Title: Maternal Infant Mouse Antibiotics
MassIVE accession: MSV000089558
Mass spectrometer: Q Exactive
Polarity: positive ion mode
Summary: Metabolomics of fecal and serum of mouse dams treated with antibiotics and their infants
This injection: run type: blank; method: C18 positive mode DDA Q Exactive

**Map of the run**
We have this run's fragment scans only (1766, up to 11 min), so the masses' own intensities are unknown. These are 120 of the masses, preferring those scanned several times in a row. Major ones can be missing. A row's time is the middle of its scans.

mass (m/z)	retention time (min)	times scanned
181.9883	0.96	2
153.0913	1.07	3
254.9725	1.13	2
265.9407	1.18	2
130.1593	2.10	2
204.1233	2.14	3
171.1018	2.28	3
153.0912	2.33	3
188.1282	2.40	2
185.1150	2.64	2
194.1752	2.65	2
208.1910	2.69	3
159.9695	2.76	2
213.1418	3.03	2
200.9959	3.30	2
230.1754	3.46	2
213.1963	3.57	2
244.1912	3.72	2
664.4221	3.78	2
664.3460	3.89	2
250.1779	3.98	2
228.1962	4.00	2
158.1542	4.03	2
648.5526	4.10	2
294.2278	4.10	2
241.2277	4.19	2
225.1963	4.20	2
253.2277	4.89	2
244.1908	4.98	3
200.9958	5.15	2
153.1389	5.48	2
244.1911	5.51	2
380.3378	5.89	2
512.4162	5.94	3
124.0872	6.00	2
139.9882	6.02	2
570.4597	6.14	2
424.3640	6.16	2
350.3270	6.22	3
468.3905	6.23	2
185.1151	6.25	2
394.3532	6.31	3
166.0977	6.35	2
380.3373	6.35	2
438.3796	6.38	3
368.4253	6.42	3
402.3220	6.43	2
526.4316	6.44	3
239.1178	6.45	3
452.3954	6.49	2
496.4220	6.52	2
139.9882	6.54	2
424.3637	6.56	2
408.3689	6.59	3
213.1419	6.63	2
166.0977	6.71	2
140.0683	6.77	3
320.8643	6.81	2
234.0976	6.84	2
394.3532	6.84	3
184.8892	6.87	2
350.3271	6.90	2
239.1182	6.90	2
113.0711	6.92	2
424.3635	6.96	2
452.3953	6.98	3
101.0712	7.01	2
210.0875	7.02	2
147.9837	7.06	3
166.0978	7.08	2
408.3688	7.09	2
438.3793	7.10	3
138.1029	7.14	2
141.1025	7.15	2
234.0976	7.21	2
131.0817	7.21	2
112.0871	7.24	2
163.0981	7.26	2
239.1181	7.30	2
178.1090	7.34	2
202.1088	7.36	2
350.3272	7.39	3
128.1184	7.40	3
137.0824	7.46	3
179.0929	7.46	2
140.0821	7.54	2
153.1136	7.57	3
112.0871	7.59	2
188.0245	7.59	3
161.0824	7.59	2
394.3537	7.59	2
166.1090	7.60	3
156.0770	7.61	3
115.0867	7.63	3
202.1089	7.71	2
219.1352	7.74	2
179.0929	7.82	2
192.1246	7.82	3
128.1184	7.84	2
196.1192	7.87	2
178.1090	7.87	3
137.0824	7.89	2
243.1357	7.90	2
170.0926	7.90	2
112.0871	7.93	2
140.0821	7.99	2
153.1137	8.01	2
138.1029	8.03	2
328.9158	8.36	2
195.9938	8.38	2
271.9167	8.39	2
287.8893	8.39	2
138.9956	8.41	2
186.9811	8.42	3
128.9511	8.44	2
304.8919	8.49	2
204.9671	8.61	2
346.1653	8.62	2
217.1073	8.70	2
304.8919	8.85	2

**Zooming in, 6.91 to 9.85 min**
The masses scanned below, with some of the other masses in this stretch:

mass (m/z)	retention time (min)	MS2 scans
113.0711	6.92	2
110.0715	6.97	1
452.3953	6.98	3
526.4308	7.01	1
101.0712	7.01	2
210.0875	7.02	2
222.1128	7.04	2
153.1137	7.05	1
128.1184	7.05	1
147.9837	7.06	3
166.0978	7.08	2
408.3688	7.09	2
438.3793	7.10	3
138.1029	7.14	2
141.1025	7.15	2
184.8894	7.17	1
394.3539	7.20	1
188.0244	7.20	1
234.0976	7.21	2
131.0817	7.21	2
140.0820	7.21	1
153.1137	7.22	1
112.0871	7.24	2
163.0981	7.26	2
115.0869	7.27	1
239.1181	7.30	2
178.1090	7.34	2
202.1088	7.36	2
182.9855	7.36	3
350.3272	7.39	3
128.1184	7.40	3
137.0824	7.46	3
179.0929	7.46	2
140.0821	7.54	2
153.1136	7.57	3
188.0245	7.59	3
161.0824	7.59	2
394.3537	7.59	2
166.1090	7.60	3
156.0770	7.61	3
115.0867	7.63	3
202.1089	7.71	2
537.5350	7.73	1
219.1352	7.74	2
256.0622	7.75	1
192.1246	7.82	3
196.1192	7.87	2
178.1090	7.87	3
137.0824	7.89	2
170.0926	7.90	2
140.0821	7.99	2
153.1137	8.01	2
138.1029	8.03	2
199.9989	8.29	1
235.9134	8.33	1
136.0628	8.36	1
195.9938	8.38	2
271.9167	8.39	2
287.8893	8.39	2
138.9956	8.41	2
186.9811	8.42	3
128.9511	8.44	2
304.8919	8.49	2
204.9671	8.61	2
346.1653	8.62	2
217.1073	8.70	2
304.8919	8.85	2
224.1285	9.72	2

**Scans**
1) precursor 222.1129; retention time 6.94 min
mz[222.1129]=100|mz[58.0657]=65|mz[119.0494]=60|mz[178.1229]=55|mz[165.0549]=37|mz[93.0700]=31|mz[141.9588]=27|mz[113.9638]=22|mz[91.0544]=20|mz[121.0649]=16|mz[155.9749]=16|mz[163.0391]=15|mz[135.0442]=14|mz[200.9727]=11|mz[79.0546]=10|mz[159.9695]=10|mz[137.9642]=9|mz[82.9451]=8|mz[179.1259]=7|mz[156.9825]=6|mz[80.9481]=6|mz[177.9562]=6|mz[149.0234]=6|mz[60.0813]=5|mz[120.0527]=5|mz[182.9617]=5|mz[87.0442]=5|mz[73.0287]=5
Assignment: Composition C12H16NO3+; not identified further.
Annotated peaks: m/z 58.0657 C3H8N+ (C9H8O3 lost); m/z 60.0813 C3H10N+ (C9H6O3 lost); m/z 73.0287 C3H5O2+ (C9H11NO lost); m/z 79.0546 C6H7+ (C6H9NO3 lost); m/z 87.0442 C4H7O2+ (C8H9NO lost); m/z 91.0544 C7H7+ (C5H9NO3 lost); m/z 93.0700 C7H9+ (C5H7NO3 lost); m/z 119.0494 C8H7O+ (C4H9NO2 lost); m/z 121.0649 C8H9O+ (C4H7NO2 lost); m/z 135.0442 C8H7O2+ (C4H9NO lost); m/z 149.0234 C8H5O3+ (C4H11N lost); m/z 163.0391 C9H7O3+ (C3H9N lost); m/z 165.0549 C9H9O3+ (C3H7N lost); m/z 178.1229 C11H16NO+ (CO2 lost); m/z 222.1129 precursor

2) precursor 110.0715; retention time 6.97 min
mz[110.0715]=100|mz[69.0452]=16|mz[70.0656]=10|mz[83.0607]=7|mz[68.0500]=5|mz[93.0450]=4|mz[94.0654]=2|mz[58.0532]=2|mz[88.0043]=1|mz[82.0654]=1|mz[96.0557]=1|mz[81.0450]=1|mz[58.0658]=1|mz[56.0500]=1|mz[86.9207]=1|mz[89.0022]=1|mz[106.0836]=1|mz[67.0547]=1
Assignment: Composition C5H8N3+; not identified further. May be an in-source fragment.
Annotated peaks: m/z 56.0500 C3H6N+ (C2H2N2 lost); m/z 68.0500 C4H6N+ (CH2N2 lost); m/z 69.0452 C3H5N2+ (C2H3N lost); m/z 70.0656 C4H8N+ (CN2 lost); m/z 81.0450 C4H5N2+ (CH3N lost); m/z 83.0607 C4H7N2+ (HCN lost); m/z 93.0450 C5H5N2+ (NH3 lost); m/z 96.0557 C4H6N3+ (CH2 lost); m/z 110.0715 precursor

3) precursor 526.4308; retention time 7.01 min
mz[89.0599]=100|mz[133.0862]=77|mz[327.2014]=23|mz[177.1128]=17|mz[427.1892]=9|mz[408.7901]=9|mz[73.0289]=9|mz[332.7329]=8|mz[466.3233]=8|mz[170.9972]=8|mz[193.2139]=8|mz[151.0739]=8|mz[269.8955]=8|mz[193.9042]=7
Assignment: Likely formula C27H56O8 ([M+NH4]+, ion C27H60NO8+).
Possible structures for C27H56O8 [M+NH4]+ (probability): 19% CCCCCCCCCCCCCOCCOCCOCCOCCOCCOCCOCCO; 10% CCCCCCCCCCCC(C)OCCOCCOCCOCCOCCOCCOCCO (in silico); 71% something else
Annotated peaks: m/z 73.0289 C3H5O2+; m/z 327.2014 C14H31O8+ (C13H29N lost)

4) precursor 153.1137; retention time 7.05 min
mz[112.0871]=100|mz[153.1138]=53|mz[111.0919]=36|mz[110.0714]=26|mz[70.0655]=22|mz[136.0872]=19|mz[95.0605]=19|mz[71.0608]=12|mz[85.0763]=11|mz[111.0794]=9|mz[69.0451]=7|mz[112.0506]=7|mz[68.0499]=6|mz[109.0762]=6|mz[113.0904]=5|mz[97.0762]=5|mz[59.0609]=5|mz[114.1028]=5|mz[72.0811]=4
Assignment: Composition C7H13N4+; not identified further.
Annotated peaks: m/z 59.0609 C2H7N2+ (C5H6N2 lost); m/z 68.0499 C4H6N+ (C3H7N3 lost); m/z 69.0451 C3H5N2+ (C4H8N2 lost); m/z 70.0655 C4H8N+ (C3H5N3 lost); m/z 71.0608 C3H7N2+ (C4H6N2 lost); m/z 72.0811 C4H10N+ (C3H3N3 lost); m/z 85.0763 C4H9N2+ (C3H4N2 lost); m/z 95.0605 C5H7N2+ (C2H6N2 lost); m/z 97.0762 C5H9N2+ (C2H4N2 lost); m/z 109.0762 C6H9N2+ (CH4N2 lost); m/z 110.0714 C5H8N3+ (C2H5N lost); m/z 111.0919 C6H11N2+ (CH2N2 lost); m/z 112.0871 C5H10N3+ (C2H3N lost); m/z 114.1028 C5H12N3+ (C2HN lost); m/z 136.0872 C7H10N3+ (NH3 lost); m/z 153.1138 precursor

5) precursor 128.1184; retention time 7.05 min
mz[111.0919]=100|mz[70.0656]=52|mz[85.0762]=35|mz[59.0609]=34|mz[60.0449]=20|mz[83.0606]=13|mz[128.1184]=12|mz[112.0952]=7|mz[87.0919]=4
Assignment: Composition C6H14N3+; not identified further.
Possible structures for C6H13N3 [M+H]+ (probability): 10% 2-(2-methyl-4,5-dihydroimidazol-1-yl)ethanamine, CC1=NCCN1CCN; 90% something else
Annotated peaks: m/z 59.0609 C2H7N2+ (C4H7N lost); m/z 70.0656 C4H8N+ (C2H6N2 lost); m/z 83.0606 C4H7N2+ (C2H7N lost); m/z 85.0762 C4H9N2+ (C2H5N lost); m/z 87.0919 C4H11N2+ (C2H3N lost); m/z 111.0919 C6H11N2+ (NH3 lost); m/z 128.1184 precursor

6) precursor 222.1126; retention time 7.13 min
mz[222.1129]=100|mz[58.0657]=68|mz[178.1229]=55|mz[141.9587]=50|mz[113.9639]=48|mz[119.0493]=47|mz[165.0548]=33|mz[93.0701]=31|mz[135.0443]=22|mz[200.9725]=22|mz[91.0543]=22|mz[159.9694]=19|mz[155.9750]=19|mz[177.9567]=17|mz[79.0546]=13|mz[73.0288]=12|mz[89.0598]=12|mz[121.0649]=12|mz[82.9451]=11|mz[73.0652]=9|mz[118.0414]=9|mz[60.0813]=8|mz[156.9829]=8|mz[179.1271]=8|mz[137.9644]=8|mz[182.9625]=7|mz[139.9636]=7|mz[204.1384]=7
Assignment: Composition C12H16NO3+; not identified further.
Annotated peaks: m/z 58.0657 C3H8N+ (C9H8O3 lost); m/z 60.0813 C3H10N+ (C9H6O3 lost); m/z 73.0288 C3H5O2+ (C9H11NO lost); m/z 73.0652 C4H9O+ (C8H7NO2 lost); m/z 79.0546 C6H7+ (C6H9NO3 lost); m/z 91.0543 C7H7+ (C5H9NO3 lost); m/z 93.0701 C7H9+ (C5H7NO3 lost); m/z 118.0414 C8H6O+•; m/z 119.0493 C8H7O+ (C4H9NO2 lost); m/z 121.0649 C8H9O+ (C4H7NO2 lost); m/z 135.0443 C8H7O2+ (C4H9NO lost); m/z 165.0548 C9H9O3+ (C3H7N lost); m/z 178.1229 C11H16NO+ (CO2 lost); m/z 222.1129 precursor

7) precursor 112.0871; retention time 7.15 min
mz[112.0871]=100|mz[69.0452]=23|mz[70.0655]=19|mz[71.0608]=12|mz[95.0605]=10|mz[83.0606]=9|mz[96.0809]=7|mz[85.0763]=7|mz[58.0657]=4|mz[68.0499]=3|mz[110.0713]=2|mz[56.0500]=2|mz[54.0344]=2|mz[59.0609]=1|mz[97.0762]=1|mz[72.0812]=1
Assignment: Composition C5H10N3+; not identified further.
Annotated peaks: m/z 54.0344 C3H4N+ (C2H6N2 lost); m/z 56.0500 C3H6N+ (C2H4N2 lost); m/z 58.0657 C3H8N+ (C2H2N2 lost); m/z 59.0609 C2H7N2+ (C3H3N lost); m/z 68.0499 C4H6N+ (CH4N2 lost); m/z 69.0452 C3H5N2+ (C2H5N lost); m/z 70.0655 C4H8N+ (CH2N2 lost); m/z 71.0608 C3H7N2+ (C2H3N lost); m/z 72.0812 C4H10N+ (CN2 lost); m/z 83.0606 C4H7N2+ (CH3N lost); m/z 85.0763 C4H9N2+ (HCN lost); m/z 95.0605 C5H7N2+ (NH3 lost); m/z 112.0871 precursor

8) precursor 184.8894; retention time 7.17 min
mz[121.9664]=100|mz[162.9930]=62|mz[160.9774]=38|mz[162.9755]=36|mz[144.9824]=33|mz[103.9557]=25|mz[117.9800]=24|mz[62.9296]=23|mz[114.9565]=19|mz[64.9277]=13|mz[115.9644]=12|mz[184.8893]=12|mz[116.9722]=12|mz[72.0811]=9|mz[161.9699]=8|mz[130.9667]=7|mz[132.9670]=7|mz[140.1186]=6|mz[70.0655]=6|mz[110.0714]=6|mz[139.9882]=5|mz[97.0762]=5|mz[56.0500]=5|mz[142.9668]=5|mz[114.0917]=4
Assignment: Reads as inorganic or metal-containing ion.

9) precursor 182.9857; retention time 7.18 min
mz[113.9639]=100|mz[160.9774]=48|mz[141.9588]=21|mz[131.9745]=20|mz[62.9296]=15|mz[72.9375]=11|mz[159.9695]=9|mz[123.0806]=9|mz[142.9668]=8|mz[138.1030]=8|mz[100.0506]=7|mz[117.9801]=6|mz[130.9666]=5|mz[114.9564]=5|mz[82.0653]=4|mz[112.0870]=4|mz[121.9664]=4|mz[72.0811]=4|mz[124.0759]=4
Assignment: Reads as inorganic or metal-containing ion.

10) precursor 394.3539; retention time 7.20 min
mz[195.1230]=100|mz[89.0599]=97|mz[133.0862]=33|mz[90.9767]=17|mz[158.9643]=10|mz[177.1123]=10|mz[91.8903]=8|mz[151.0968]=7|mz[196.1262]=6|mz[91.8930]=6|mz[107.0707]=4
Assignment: Likely formula C21H44O5 ([M+NH4]+, ion C21H48NO5+).
Possible structures for C21H44O5 [M+NH4]+ (probability): 13% 2-[2-[2-(2-tridecoxyethoxy)ethoxy]ethoxy]ethanol, CCCCCCCCCCCCCOCCOCCOCCOCCO; 6% 2-[2-[2-(2-tridecan-7-yloxyethoxy)ethoxy]ethoxy]ethanol, CCCCCCC(CCCCCC)OCCOCCOCCOCCO; 4% CCCCCCCCCCCC(C)OCCOCCOCCOCCO (in silico); 77% something else
Annotated peaks: m/z 107.0707 C4H11O3+; m/z 151.0968 C6H15O4+; m/z 195.1230 C8H19O5+ (C13H29N lost)

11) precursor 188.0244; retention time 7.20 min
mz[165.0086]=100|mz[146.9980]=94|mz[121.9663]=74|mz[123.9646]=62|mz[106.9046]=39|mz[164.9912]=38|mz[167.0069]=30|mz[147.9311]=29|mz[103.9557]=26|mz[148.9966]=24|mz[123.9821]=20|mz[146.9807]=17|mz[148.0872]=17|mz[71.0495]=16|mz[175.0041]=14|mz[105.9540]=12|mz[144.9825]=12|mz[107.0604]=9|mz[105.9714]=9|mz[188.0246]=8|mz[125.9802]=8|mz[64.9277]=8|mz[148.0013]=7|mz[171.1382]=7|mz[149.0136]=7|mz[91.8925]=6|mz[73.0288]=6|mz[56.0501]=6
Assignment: Probably not a sample metabolite as such: iron adduct ion, FeC5H12N2O2+.

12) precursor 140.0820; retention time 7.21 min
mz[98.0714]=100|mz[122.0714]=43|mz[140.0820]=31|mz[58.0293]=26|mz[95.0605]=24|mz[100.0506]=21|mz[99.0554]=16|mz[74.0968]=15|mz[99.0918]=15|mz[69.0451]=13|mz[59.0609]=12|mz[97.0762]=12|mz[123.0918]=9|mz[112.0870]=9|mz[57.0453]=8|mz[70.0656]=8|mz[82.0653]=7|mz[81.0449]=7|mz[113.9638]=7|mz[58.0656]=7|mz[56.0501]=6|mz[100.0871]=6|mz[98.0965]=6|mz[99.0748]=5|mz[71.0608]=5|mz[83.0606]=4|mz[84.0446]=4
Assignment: Composition C6H10N3O+; not identified further.
Annotated peaks: m/z 56.0501 C3H6N+ (C3H4N2O lost); m/z 57.0453 C2H5N2+ (C4H5NO lost); m/z 58.0293 C2H4NO+ (C4H6N2 lost); m/z 58.0656 C3H8N+ (C3H2N2O lost); m/z 59.0609 C2H7N2+ (C4H3NO lost); m/z 69.0451 C3H5N2+ (C3H5NO lost); m/z 70.0656 C4H8N+ (C2H2N2O lost); m/z 71.0608 C3H7N2+ (C3H3NO lost); m/z 81.0449 C4H5N2+ (C2H5NO lost); m/z 82.0653 C5H8N+ (CH2N2O lost); m/z 83.0606 C4H7N2+ (C2H3NO lost); m/z 84.0446 C4H6NO+ (C2H4N2 lost); m/z 95.0605 C5H7N2+ (CH3NO lost); m/z 97.0762 C5H9N2+ (HNCO lost); m/z 98.0714 C4H8N3+ (C2H2O lost); m/z 99.0554 C4H7N2O+ (C2H3N lost); m/z 100.0506 C3H6N3O+ (C3H4 lost); m/z 112.0870 C5H10N3+ (CO lost); m/z 122.0714 C6H8N3+ (H2O lost); m/z 140.0820 precursor

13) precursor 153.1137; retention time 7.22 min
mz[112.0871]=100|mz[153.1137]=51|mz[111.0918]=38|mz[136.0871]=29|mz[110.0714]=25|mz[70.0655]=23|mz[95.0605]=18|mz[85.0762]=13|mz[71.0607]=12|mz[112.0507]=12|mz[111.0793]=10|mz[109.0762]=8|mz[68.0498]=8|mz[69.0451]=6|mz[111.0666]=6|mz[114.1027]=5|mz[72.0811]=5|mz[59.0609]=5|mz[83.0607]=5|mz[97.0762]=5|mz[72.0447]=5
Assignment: Composition C7H13N4+; not identified further.
Annotated peaks: m/z 59.0609 C2H7N2+ (C5H6N2 lost); m/z 68.0498 C4H6N+ (C3H7N3 lost); m/z 69.0451 C3H5N2+ (C4H8N2 lost); m/z 70.0655 C4H8N+ (C3H5N3 lost); m/z 71.0607 C3H7N2+ (C4H6N2 lost); m/z 72.0811 C4H10N+ (C3H3N3 lost); m/z 83.0607 C4H7N2+ (C3H6N2 lost); m/z 85.0762 C4H9N2+ (C3H4N2 lost); m/z 95.0605 C5H7N2+ (C2H6N2 lost); m/z 97.0762 C5H9N2+ (C2H4N2 lost); m/z 109.0762 C6H9N2+ (CH4N2 lost); m/z 110.0714 C5H8N3+ (C2H5N lost); m/z 111.0666 C4H7N4+ (C3H6 lost); m/z 111.0918 C6H11N2+ (CH2N2 lost); m/z 112.0871 C5H10N3+ (C2H3N lost); m/z 114.1027 C5H12N3+ (C2HN lost); m/z 136.0871 C7H10N3+ (NH3 lost); m/z 153.1137 precursor

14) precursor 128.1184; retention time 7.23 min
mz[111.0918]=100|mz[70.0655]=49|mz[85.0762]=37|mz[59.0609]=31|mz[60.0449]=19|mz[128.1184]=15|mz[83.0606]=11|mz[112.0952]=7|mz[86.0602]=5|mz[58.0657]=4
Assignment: Composition C6H14N3+; not identified further.
Possible structures for C6H13N3 [M+H]+ (probability): 10% 2-(2-methyl-4,5-dihydroimidazol-1-yl)ethanamine, CC1=NCCN1CCN; 90% something else
Annotated peaks: m/z 58.0657 C3H8N+ (C3H6N2 lost); m/z 59.0609 C2H7N2+ (C4H7N lost); m/z 70.0655 C4H8N+ (C2H6N2 lost); m/z 83.0606 C4H7N2+ (C2H7N lost); m/z 85.0762 C4H9N2+ (C2H5N lost); m/z 111.0918 C6H11N2+ (NH3 lost); m/z 128.1184 precursor

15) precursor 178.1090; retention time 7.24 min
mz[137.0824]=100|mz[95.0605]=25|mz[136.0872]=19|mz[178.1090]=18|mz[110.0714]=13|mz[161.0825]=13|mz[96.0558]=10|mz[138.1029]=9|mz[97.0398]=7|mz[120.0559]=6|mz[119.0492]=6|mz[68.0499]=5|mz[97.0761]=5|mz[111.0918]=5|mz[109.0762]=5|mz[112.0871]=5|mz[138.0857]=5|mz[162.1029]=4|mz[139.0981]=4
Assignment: Composition C8H12N5+; not identified further.
Annotated peaks: m/z 68.0499 C4H6N+ (C4H6N4 lost); m/z 95.0605 C5H7N2+ (C3H5N3 lost); m/z 96.0558 C4H6N3+ (C4H6N2 lost); m/z 97.0761 C5H9N2+ (C3H3N3 lost); m/z 109.0762 C6H9N2+ (C2H3N3 lost); m/z 110.0714 C5H8N3+ (C3H4N2 lost); m/z 111.0918 C6H11N2+ (C2HN3 lost); m/z 112.0871 C5H10N3+ (C3H2N2 lost); m/z 120.0559 C6H6N3+ (C2H6N2 lost); m/z 136.0872 C7H10N3+ (CH2N2 lost); m/z 137.0824 C6H9N4+ (C2H3N lost); m/z 138.1029 C7H12N3+ (CN2 lost); m/z 139.0981 C6H11N4+ (C2HN lost); m/z 161.0825 C8H9N4+ (NH3 lost); m/z 178.1090 precursor

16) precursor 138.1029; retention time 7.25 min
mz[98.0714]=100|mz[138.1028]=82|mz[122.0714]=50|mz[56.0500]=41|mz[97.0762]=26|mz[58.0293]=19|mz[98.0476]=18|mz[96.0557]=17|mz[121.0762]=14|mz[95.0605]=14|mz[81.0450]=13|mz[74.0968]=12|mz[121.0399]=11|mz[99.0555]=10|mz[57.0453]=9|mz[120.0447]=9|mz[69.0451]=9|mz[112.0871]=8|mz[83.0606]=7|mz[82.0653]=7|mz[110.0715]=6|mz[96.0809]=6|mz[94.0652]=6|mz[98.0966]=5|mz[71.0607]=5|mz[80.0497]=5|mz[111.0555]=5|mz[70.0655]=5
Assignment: Composition C7H12N3+; not identified further.
Annotated peaks: m/z 56.0500 C3H6N+ (C4H6N2 lost); m/z 57.0453 C2H5N2+ (C5H7N lost); m/z 69.0451 C3H5N2+ (C4H7N lost); m/z 70.0655 C4H8N+ (C3H4N2 lost); m/z 71.0607 C3H7N2+ (C4H5N lost); m/z 80.0497 C5H6N+ (C2H6N2 lost); m/z 81.0450 C4H5N2+ (C3H7N lost); m/z 82.0653 C5H8N+ (C2H4N2 lost); m/z 83.0606 C4H7N2+ (C3H5N lost); m/z 94.0652 C6H8N+ (CH4N2 lost); m/z 95.0605 C5H7N2+ (C2H5N lost); m/z 96.0557 C4H6N3+ (C3H6 lost); m/z 96.0809 C6H10N+ (CH2N2 lost); m/z 97.0762 C5H9N2+ (C2H3N lost); m/z 98.0714 C4H8N3+ (C3H4 lost); m/z 98.0966 C6H12N+ (CN2 lost); m/z 110.0715 C5H8N3+ (C2H4 lost); m/z 112.0871 C5H10N3+ (C2H2 lost); m/z 121.0762 C7H9N2+ (NH3 lost); m/z 122.0714 C6H8N3+ (CH4 lost); m/z 138.1028 precursor

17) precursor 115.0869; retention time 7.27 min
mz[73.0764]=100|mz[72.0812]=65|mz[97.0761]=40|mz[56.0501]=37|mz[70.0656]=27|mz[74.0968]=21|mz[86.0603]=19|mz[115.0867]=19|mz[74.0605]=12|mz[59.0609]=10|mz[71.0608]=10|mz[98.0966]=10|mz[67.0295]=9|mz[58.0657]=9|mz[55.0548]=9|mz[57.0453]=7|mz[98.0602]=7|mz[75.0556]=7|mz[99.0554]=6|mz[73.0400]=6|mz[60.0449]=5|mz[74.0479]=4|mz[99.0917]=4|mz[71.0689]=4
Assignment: Likely formula C5H10N2O ([M+H]+, ion C5H11N2O+).
Annotated peaks: m/z 55.0548 C4H7+ (CH4N2O lost); m/z 56.0501 C3H6N+ (C2H5NO lost); m/z 57.0453 C2H5N2+ (C3H6O lost); m/z 58.0657 C3H8N+ (C2H3NO lost); m/z 59.0609 C2H7N2+ (C3H4O lost); m/z 60.0449 C2H6NO+ (C3H5N lost); m/z 67.0295 C3H3N2+; m/z 70.0656 C4H8N+ (CH3NO lost); m/z 71.0608 C3H7N2+ (C2H4O lost); m/z 72.0812 C4H10N+ (HNCO lost); m/z 73.0400 C2H5N2O+ (C3H6 lost); m/z 73.0764 C3H9N2+ (C2H2O lost); m/z 74.0605 C3H8NO+ (C2H3N lost); m/z 75.0556 C2H7N2O+ (C3H4 lost); m/z 86.0603 C4H8NO+ (CH3N lost); m/z 97.0761 C5H9N2+ (H2O lost); m/z 98.0602 C5H8NO+ (NH3 lost); m/z 99.0554 C4H7N2O+ (CH4 lost); m/z 115.0867 precursor

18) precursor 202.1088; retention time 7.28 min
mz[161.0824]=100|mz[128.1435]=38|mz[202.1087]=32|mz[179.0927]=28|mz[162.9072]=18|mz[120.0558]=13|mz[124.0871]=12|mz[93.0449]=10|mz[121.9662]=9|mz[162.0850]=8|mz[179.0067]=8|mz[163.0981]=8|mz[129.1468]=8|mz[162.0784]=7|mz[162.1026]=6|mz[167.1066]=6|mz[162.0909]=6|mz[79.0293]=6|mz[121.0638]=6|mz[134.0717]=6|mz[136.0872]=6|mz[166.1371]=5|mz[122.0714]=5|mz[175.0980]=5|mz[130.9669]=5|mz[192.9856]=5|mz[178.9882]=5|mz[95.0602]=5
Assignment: Composition C10H12N5+; not identified further.
Annotated peaks: m/z 79.0293 C4H3N2+ (C6H9N3 lost); m/z 93.0449 C5H5N2+ (C5H7N3 lost); m/z 95.0602 C5H7N2+ (C5H5N3 lost); m/z 120.0558 C6H6N3+ (C4H6N2 lost); m/z 122.0714 C6H8N3+ (C4H4N2 lost); m/z 124.0871 C6H10N3+ (C4H2N2 lost); m/z 134.0717 C7H8N3+ (C3H4N2 lost); m/z 136.0872 C7H10N3+ (C3H2N2 lost); m/z 161.0824 C8H9N4+ (C2H3N lost); m/z 162.0784 C7H8N5+ (C3H4 lost); m/z 162.1026 C9H12N3+ (CN2 lost); m/z 163.0981 C8H11N4+ (C2HN lost); m/z 175.0980 C9H11N4+ (HCN lost); m/z 202.1087 precursor

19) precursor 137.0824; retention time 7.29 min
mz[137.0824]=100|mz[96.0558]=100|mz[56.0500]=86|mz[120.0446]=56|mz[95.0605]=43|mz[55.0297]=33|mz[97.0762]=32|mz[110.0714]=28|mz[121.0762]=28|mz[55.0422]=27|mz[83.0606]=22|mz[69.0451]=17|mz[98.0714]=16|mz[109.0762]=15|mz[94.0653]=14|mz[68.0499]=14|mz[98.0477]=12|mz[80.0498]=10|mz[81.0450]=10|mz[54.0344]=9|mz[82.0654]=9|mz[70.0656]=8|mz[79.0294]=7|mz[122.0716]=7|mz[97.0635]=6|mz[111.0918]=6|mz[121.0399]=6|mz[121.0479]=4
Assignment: Composition C6H9N4+; not identified further.
Annotated peaks: m/z 54.0344 C3H4N+ (C3H5N3 lost); m/z 55.0297 C2H3N2+ (C4H6N2 lost); m/z 56.0500 C3H6N+ (C3H3N3 lost); m/z 68.0499 C4H6N+ (C2H3N3 lost); m/z 69.0451 C3H5N2+ (C3H4N2 lost); m/z 70.0656 C4H8N+ (C2HN3 lost); m/z 79.0294 C4H3N2+ (C2H6N2 lost); m/z 80.0498 C5H6N+ (CH3N3 lost); m/z 81.0450 C4H5N2+ (C2H4N2 lost); m/z 82.0654 C5H8N+ (CHN3 lost); m/z 83.0606 C4H7N2+ (C2H2N2 lost); m/z 95.0605 C5H7N2+ (CH2N2 lost); m/z 96.0558 C4H6N3+ (C2H3N lost); m/z 97.0762 C5H9N2+ (CN2 lost); m/z 98.0714 C4H8N3+ (C2HN lost); m/z 110.0714 C5H8N3+ (HCN lost); m/z 137.0824 precursor

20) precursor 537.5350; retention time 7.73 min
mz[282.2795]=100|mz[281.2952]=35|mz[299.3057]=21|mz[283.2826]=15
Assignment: [M+H]+ of C34H68N2O2; a weak lead is N-[2-(hexadecanoylamino)ethyl]hexadecanamide, CCCCCCCCCCCCCCCC(=O)NCCNC(=O)CCCCCCCCCCCCCCC or something close to it.
Annotated peaks: m/z 281.2952 C18H37N2+; m/z 282.2795 C18H36NO+; m/z 299.3057 C18H39N2O+

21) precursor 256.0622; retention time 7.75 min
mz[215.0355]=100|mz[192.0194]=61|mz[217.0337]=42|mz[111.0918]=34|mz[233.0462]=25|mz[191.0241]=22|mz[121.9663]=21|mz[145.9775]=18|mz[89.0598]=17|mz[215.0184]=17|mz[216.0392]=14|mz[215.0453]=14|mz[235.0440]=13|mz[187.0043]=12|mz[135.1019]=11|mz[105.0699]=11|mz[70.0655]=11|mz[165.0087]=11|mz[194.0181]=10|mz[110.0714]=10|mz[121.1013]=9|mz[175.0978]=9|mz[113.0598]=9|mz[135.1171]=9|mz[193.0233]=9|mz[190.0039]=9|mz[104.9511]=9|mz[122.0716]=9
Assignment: Fragments with one fitting formula: 121.1013 C9H13+, 105.0699 C8H9+, 89.0598 C4H9O2+, 70.0655 C4H8N+. Often a marker: 89.0598 (polyethylene glycol unit); isomers are possible. No formula scored well. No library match.

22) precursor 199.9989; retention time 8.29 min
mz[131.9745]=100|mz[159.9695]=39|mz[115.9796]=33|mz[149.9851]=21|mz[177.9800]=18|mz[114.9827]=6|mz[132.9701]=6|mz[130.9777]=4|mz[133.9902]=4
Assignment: Reads as inorganic or metal-containing ion.

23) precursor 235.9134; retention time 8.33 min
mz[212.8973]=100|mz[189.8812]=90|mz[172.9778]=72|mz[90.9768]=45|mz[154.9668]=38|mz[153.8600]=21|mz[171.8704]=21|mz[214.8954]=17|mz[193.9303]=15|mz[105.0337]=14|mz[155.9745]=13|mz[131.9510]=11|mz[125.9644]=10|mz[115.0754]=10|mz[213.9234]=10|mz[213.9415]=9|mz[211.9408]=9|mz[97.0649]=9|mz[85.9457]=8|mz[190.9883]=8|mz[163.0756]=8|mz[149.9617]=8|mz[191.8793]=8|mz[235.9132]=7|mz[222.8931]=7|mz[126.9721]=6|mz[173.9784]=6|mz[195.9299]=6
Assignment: Reads as inorganic or metal-containing ion.

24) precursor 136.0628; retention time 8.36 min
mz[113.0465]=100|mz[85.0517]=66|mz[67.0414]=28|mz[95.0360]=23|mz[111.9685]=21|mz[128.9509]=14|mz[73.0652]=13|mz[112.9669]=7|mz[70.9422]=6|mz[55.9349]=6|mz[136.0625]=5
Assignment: Ion formula probably C5H6N5+. The call may need more than this one scan. Some main peaks are unassigned, so the spectrum may be mixed.

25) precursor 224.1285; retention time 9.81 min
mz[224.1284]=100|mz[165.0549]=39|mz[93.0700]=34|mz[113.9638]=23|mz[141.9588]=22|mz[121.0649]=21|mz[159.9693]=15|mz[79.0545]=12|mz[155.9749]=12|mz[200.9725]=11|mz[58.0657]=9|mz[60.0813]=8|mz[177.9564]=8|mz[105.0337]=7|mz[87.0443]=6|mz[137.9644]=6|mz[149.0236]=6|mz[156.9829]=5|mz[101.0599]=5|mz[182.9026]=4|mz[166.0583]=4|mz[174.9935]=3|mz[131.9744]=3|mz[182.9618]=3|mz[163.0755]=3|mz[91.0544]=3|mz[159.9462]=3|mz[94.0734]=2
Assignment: Ion formula probably C12H18NO3+.
Annotated peaks: m/z 58.0657 C3H8N+ (C9H10O3 lost); m/z 60.0813 C3H10N+ (C9H8O3 lost); m/z 79.0545 C6H7+ (C6H11NO3 lost); m/z 87.0443 C4H7O2+ (C8H11NO lost); m/z 91.0544 C7H7+ (C5H11NO3 lost); m/z 93.0700 C7H9+ (C5H9NO3 lost); m/z 101.0599 C5H9O2+ (C7H9NO lost); m/z 105.0337 C7H5O+ (C5H13NO2 lost); m/z 121.0649 C8H9O+ (C4H9NO2 lost); m/z 163.0755 C10H11O2+ (C2H7NO lost); m/z 165.0549 C9H9O3+ (C3H9N lost); m/z 224.1284 precursor

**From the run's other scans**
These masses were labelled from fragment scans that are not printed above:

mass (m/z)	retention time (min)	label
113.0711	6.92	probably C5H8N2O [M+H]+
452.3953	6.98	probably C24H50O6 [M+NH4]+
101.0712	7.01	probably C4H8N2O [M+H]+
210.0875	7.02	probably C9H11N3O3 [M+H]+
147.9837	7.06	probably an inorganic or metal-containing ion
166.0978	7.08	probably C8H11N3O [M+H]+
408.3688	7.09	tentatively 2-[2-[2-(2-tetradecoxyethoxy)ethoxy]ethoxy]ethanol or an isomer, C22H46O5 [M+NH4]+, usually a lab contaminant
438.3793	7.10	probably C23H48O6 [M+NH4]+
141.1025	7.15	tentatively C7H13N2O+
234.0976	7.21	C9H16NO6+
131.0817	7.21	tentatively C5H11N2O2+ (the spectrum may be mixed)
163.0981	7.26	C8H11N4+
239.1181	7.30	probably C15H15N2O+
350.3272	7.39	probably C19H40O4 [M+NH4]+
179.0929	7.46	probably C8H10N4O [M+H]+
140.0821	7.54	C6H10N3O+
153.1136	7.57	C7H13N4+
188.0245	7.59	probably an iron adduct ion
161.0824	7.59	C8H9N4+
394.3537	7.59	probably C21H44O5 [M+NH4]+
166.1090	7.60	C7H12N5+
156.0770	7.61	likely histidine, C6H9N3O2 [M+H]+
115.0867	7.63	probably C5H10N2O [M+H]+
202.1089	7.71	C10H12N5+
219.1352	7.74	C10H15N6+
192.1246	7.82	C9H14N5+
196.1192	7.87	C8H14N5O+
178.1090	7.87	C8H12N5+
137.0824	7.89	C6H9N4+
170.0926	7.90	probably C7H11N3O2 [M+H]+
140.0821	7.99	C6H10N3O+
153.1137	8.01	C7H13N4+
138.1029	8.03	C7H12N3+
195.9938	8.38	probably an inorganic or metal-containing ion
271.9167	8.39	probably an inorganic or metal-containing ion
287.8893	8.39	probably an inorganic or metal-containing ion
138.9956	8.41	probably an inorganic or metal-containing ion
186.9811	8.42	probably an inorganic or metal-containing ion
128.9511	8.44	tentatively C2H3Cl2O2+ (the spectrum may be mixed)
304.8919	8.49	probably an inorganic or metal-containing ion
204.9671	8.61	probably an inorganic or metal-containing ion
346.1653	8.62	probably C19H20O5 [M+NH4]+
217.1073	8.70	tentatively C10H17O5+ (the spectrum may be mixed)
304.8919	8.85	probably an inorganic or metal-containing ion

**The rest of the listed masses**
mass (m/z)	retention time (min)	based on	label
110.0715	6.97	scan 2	C5H8N3+
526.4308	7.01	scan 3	probably C27H56O8 [M+NH4]+
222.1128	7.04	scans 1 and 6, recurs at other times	C12H16NO3+ (perhaps background, or a peak's tail)
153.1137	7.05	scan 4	C7H13N4+
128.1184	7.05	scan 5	C6H14N3+
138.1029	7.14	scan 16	C7H12N3+
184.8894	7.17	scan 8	probably an inorganic or metal-containing ion
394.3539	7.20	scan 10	probably C21H44O5 [M+NH4]+
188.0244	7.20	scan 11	probably an iron adduct ion
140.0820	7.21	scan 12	C6H10N3O+
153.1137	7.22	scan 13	C7H13N4+
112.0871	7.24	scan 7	C5H10N3+
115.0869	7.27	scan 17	probably C5H10N2O [M+H]+
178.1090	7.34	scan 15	C8H12N5+
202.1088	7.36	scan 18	C10H12N5+
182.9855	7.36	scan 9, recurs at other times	probably an inorganic or metal-containing ion (perhaps background, or a peak's tail)
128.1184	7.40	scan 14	C6H14N3+
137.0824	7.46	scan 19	C6H9N4+
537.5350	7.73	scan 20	tentatively N-[2-(hexadecanoylamino)ethyl]hexadecanamide or an isomer, C34H68N2O2 [M+H]+, usually a lab contaminant
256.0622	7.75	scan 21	unassigned
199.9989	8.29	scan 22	probably an inorganic or metal-containing ion
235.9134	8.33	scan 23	probably an inorganic or metal-containing ion
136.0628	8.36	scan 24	tentatively C5H6N5+ (the spectrum may be mixed)
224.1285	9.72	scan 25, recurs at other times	tentatively C12H18NO3+ (perhaps background, or a peak's tail)